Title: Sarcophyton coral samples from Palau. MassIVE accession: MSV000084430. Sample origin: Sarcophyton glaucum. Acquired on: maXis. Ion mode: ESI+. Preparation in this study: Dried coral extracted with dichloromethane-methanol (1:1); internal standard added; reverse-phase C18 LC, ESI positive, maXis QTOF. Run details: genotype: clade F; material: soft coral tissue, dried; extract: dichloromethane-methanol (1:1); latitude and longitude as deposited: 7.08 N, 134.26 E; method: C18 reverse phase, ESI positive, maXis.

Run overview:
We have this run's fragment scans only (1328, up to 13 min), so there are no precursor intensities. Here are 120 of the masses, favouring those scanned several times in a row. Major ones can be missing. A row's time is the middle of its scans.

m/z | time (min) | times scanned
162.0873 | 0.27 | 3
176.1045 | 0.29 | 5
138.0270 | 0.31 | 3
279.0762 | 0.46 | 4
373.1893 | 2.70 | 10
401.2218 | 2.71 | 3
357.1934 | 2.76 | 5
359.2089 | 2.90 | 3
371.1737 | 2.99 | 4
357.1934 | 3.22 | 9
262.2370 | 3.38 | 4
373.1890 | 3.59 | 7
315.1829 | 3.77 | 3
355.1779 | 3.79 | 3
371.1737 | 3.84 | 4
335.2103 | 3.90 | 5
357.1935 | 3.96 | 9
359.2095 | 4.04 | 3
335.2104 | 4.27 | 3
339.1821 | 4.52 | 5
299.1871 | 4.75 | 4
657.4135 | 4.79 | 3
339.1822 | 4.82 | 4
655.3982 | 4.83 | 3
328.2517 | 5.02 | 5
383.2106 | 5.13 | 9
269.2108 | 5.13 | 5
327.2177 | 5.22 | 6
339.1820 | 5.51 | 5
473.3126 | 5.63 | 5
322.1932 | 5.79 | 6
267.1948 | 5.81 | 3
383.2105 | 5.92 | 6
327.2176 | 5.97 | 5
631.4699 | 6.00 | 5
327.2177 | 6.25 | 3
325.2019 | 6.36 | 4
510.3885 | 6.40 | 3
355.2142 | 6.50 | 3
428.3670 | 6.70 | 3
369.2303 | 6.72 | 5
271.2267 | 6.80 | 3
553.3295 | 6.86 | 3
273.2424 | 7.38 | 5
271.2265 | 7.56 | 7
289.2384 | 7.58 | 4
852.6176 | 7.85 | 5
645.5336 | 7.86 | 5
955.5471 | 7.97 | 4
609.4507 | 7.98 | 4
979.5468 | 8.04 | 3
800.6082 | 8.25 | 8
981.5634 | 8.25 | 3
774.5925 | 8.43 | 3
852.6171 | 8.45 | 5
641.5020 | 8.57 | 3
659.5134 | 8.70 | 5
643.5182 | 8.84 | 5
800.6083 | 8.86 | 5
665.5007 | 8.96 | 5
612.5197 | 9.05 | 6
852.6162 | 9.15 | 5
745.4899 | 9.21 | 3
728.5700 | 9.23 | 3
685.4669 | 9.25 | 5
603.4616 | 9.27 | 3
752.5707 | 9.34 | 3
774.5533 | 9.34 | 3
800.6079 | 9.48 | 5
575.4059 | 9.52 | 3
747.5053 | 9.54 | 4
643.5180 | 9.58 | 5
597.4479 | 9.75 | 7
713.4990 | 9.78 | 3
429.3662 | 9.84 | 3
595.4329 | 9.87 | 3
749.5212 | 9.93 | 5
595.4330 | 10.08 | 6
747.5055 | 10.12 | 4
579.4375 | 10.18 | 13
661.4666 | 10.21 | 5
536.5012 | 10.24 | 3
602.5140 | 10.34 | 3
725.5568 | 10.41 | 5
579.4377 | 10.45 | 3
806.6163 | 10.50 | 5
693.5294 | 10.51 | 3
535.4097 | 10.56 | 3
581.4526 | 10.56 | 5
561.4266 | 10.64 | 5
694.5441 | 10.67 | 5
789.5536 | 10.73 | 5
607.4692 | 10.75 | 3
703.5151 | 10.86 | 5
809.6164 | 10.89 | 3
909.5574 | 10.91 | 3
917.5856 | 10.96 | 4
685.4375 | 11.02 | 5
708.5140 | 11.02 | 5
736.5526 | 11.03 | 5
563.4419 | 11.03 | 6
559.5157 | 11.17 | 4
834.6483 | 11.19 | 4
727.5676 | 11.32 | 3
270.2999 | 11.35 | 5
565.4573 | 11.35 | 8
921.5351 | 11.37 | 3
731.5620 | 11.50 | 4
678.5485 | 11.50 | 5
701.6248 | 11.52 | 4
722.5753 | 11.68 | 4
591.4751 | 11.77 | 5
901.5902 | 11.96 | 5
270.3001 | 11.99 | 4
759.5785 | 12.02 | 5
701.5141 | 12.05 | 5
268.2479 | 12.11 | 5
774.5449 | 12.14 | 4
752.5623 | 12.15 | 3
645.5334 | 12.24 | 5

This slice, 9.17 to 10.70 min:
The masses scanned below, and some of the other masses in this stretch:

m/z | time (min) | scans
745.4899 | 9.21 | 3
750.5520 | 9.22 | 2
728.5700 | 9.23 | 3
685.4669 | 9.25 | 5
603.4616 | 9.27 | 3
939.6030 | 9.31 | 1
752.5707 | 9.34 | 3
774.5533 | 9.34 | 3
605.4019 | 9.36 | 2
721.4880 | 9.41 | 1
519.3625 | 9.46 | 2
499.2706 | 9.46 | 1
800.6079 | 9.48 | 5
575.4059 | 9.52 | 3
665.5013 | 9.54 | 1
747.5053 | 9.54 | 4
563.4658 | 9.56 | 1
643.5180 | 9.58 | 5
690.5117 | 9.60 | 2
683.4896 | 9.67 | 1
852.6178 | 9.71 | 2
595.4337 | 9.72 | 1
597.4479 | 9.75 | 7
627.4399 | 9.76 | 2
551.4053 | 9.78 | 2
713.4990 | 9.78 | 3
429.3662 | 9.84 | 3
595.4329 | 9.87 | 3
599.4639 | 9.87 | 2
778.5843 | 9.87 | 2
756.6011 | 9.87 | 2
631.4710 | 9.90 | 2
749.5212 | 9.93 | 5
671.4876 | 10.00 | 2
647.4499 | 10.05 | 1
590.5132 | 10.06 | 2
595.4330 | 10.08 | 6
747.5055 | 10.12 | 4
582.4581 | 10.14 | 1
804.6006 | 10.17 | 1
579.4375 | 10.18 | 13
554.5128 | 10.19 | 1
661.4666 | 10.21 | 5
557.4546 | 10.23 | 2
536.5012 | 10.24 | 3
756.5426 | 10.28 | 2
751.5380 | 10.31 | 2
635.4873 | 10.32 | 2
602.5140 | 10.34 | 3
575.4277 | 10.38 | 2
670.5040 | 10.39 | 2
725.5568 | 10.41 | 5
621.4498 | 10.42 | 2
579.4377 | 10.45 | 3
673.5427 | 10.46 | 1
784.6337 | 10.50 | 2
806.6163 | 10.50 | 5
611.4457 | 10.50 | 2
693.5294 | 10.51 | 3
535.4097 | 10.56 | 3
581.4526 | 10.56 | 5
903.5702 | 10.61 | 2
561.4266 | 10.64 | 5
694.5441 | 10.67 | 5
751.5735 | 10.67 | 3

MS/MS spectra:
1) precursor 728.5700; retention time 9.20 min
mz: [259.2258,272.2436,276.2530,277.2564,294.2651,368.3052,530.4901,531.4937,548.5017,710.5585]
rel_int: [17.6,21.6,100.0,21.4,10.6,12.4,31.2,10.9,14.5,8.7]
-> Probably HexCer 35:2;O3, C41H77NO9, as [M+H]+. This scan alone may not settle the call. Estimated probability 0.73.

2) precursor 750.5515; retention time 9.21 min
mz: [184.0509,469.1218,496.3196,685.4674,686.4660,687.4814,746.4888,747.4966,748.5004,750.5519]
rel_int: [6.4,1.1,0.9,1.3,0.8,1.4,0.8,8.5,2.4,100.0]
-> Appears at about the same time as scan 1, and the two masses fit one molecule, C41H77NO9, as [M+H]+ there and [M+Na]+ here. The ion is then C41H77NNaO9+.

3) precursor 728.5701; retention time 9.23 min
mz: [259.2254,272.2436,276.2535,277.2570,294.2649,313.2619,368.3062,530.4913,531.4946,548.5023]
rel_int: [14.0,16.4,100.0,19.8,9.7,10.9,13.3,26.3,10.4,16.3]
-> Probably HexCer 35:2;O3, C41H77NO9, as [M+H]+. This scan alone may not settle the call. Estimated probability 0.74.

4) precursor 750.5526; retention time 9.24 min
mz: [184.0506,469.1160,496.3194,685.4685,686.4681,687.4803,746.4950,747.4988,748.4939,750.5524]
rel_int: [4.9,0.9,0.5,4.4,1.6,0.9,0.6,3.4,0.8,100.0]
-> Comes out with scan 1, and the two masses fit one molecule, C41H77NO9, as [M+H]+ there and [M+Na]+ here. That would make the ion C41H77NNaO9+.

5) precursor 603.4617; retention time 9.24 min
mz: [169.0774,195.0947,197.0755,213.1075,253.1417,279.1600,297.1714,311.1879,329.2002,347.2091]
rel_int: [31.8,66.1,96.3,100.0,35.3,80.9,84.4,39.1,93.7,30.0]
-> Formula: undetermined. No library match.

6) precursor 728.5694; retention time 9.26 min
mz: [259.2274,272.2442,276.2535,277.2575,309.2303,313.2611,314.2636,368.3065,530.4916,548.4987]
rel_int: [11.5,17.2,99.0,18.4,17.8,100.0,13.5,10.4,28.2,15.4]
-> Probably HexCer 35:2;O3, C41H77NO9, as [M+H]+. Estimated probability 0.79.

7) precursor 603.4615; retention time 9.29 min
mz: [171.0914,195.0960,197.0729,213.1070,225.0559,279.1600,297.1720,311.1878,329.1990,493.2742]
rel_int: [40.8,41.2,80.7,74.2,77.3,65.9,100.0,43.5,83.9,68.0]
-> By mass alone: 171.0914 C11H11N2+. Formula: undetermined. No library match.

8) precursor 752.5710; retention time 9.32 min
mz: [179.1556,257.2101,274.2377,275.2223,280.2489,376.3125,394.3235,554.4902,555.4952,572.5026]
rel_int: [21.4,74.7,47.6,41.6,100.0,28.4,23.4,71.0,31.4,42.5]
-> Formula: undetermined. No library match.

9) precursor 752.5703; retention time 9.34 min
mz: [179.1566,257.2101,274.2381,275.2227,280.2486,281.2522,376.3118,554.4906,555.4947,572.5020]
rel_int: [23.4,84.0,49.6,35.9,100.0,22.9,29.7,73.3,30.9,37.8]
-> Formula: undetermined. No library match.

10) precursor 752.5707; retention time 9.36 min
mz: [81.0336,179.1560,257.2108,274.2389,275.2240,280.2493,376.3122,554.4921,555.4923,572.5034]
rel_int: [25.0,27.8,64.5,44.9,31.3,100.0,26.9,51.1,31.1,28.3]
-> By mass alone: 81.0336 C5H5O+. Formula: undetermined. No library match.

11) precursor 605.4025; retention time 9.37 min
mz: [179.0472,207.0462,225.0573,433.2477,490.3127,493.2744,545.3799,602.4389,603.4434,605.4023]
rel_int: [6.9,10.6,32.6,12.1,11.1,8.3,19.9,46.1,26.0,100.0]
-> Precursor loses C2H4O2 to 545.3799. Formula: undetermined. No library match.

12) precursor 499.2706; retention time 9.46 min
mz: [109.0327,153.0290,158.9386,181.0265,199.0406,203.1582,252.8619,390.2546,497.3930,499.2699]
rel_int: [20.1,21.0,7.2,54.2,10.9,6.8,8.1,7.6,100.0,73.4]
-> By mass alone: 153.0290 C6H5N2O3+. Formula: undetermined. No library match.

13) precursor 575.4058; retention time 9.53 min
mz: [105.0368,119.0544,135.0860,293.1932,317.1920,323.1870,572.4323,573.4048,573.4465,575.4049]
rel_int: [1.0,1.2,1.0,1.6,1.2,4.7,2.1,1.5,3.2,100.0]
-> Formula: undetermined. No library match.

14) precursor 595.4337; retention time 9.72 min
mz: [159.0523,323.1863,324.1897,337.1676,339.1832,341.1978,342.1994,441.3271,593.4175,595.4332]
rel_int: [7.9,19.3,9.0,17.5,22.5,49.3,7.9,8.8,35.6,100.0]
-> Ion formula probably C36H60NaO5+. This ion alone may not settle the call.

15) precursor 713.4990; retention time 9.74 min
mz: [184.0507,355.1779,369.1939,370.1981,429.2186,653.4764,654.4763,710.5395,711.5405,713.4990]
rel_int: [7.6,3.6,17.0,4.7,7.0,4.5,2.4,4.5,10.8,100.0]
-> Precursor loses C2H4O2 to 653.4764. Formula: undetermined. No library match.

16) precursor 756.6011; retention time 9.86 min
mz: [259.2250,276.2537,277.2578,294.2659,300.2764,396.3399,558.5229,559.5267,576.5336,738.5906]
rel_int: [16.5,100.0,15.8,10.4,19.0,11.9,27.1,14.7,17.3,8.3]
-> Ion formula probably C43H82NO9+. This scan alone may not settle the call. Estimated probability 0.73.

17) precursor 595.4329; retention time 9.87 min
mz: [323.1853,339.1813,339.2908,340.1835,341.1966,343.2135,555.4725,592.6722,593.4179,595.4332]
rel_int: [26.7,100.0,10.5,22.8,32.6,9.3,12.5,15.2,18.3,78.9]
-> Candidate ion formulas, none certain: C33H59N2O7+, score 0.84. If right, neutral C33H58N2O7, [M+H]+. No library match.

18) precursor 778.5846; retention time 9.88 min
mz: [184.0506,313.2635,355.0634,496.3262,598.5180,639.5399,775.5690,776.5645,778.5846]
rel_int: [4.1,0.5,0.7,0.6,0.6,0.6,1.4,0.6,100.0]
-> Precursor loses C6H12O6 to 598.5180. Ion formula probably C43H81NNaO9+. This ion alone may not settle the call.

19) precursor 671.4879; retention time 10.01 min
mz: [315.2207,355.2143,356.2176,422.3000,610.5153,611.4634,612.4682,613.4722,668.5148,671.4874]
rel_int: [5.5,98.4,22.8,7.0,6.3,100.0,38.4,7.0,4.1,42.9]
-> Tentatively Uvaricin, CCCCCCCCCCC(OC(C)=O)C1CCC(C2CCC(C(O)CCCCCCCCCCCCC3=CC(C)OC3=O)O2)O1 or a related isomer (C39H68O7, [M+Na]+).

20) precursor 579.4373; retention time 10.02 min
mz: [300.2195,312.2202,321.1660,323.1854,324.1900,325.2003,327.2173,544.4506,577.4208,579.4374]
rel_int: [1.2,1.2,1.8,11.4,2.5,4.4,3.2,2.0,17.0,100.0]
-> Candidate ion formulas, none certain: C33H59N2O6+, score 0.27. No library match.

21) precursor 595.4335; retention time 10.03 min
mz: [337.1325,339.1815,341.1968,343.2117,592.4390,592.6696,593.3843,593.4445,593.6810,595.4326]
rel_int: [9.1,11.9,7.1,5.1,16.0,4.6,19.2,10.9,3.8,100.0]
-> Formula: undetermined. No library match.

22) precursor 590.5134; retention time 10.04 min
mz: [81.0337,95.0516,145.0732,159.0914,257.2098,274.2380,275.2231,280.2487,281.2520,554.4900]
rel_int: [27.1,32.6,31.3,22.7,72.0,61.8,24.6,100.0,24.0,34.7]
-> Precursor loses 2 H2O to 554.4900. By mass alone: 159.0914 C10H11N2+, 81.0337 C5H5O+. Possible markers: 159.0914 (tryptophan immonium). Formula: undetermined. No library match.

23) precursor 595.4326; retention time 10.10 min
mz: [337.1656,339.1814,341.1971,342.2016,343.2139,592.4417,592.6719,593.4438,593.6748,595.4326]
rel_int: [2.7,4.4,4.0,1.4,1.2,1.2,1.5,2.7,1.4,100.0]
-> Candidate ion formulas, none certain: C33H59N2O7+, score 0.09. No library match.

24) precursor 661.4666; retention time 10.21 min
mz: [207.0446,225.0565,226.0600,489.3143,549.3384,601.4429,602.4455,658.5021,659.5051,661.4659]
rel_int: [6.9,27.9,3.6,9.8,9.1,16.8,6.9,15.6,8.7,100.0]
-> Precursor loses C2H4O2 to 601.4429. Ion formula probably C37H66NaO8+.

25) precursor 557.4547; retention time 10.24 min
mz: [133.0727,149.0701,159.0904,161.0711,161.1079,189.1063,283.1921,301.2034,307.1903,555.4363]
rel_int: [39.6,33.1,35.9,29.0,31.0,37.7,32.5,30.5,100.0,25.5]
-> By mass alone: 161.1079 C10H13N2+. Formula: undetermined. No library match.

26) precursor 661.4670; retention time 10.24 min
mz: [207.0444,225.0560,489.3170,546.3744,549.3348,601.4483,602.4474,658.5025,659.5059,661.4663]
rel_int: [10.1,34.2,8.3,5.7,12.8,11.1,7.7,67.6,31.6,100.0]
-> Peaks explained: 601.4483 C37H61O6+, 489.3170 C27H46NaO6+. Ion formula probably C37H66NaO8+.

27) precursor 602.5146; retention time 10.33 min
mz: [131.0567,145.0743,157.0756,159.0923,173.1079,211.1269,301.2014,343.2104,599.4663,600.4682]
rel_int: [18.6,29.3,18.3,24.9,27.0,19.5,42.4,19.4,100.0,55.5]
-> By mass alone: 173.1079 C11H13N2+, 159.0923 C10H11N2+, 157.0756 C10H9N2+. Possible markers: 159.0923 (tryptophan immonium). Formula: undetermined. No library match.

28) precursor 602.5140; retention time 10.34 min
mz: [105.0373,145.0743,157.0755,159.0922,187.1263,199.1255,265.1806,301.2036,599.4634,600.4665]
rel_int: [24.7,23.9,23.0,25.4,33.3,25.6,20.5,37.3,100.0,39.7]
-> By mass alone: 159.0922 C10H11N2+, 157.0755 C10H9N2+. Possible markers: 159.0922 (tryptophan immonium). Formula: undetermined. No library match.

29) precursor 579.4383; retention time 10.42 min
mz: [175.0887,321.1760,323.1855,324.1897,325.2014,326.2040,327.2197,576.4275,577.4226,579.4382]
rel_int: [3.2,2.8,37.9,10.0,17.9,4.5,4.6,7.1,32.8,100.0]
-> Candidate ion formulas, none certain: C33H59N2O6+, score 0.27. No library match.

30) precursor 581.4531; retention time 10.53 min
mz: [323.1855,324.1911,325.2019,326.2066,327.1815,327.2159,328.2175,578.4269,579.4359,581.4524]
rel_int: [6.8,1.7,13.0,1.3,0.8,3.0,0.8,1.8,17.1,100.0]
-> Candidate ion formulas, none certain: C33H61N2O6+, score 0.61. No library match.

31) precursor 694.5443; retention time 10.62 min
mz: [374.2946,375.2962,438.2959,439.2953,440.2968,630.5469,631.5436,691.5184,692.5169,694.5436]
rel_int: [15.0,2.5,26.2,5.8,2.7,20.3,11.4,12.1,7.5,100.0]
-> Reads as inorganic or metal-containing ion. This scan alone may not settle the call. Estimated probability 0.77.

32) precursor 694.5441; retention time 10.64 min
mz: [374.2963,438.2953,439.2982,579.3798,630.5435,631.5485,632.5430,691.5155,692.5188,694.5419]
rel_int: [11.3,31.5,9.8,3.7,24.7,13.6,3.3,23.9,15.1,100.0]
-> Reads as inorganic or metal-containing ion. This scan alone may not settle the call. Estimated probability 0.78.

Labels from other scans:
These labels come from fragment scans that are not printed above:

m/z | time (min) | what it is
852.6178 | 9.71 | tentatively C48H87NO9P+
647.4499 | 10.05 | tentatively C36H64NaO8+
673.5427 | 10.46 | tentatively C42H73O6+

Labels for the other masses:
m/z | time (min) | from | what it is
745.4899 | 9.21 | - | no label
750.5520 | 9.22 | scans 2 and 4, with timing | probably [M+Na]+ of the molecule that gives 728.5700 (likely HexCer 35:2;O3)
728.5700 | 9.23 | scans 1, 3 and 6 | likely HexCer 35:2;O3, C41H77NO9 [M+H]+
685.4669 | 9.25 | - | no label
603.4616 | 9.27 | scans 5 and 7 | no label
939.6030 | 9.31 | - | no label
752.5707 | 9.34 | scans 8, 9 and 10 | no label
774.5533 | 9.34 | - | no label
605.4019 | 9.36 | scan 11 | no label
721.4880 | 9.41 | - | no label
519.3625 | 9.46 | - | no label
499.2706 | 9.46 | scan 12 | no label
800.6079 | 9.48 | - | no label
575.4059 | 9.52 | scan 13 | no label
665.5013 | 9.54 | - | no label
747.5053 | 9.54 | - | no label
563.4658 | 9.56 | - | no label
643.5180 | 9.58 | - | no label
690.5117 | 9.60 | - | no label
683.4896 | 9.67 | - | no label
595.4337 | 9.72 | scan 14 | tentatively C36H60NaO5+
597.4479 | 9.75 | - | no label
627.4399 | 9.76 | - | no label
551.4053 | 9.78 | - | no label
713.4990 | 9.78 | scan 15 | no label
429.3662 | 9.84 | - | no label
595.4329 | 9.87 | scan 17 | no label
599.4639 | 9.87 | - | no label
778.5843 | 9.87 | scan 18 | tentatively C43H81NNaO9+
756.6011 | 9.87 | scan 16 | tentatively C43H82NO9+
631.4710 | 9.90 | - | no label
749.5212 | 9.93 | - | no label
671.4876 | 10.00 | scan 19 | tentatively Uvaricin or an isomer, C39H68O7 [M+Na]+
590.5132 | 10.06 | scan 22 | no label
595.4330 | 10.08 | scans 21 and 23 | no label
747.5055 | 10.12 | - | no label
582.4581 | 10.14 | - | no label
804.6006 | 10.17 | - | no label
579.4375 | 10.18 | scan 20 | no label
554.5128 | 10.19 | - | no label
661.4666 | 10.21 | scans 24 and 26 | tentatively C37H66NaO8+
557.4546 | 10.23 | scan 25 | no label
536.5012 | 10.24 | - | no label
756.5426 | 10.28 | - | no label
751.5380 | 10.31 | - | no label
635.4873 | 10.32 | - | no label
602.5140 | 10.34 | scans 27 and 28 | no label
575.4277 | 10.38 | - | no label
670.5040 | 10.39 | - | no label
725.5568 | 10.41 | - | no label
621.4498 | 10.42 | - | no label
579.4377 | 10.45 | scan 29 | no label
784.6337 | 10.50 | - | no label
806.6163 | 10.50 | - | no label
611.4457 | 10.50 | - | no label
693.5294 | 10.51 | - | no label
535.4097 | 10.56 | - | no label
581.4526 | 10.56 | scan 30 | no label
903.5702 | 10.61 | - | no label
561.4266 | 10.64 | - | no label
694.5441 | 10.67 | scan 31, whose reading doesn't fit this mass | no label
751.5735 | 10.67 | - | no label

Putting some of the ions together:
- At 9.23 min, 2 masses probably come from one molecule, likely HexCer 35:2;O3 (C41H77NO9): 728.5700 [M+H]+ and 750.5520 [M+Na]+.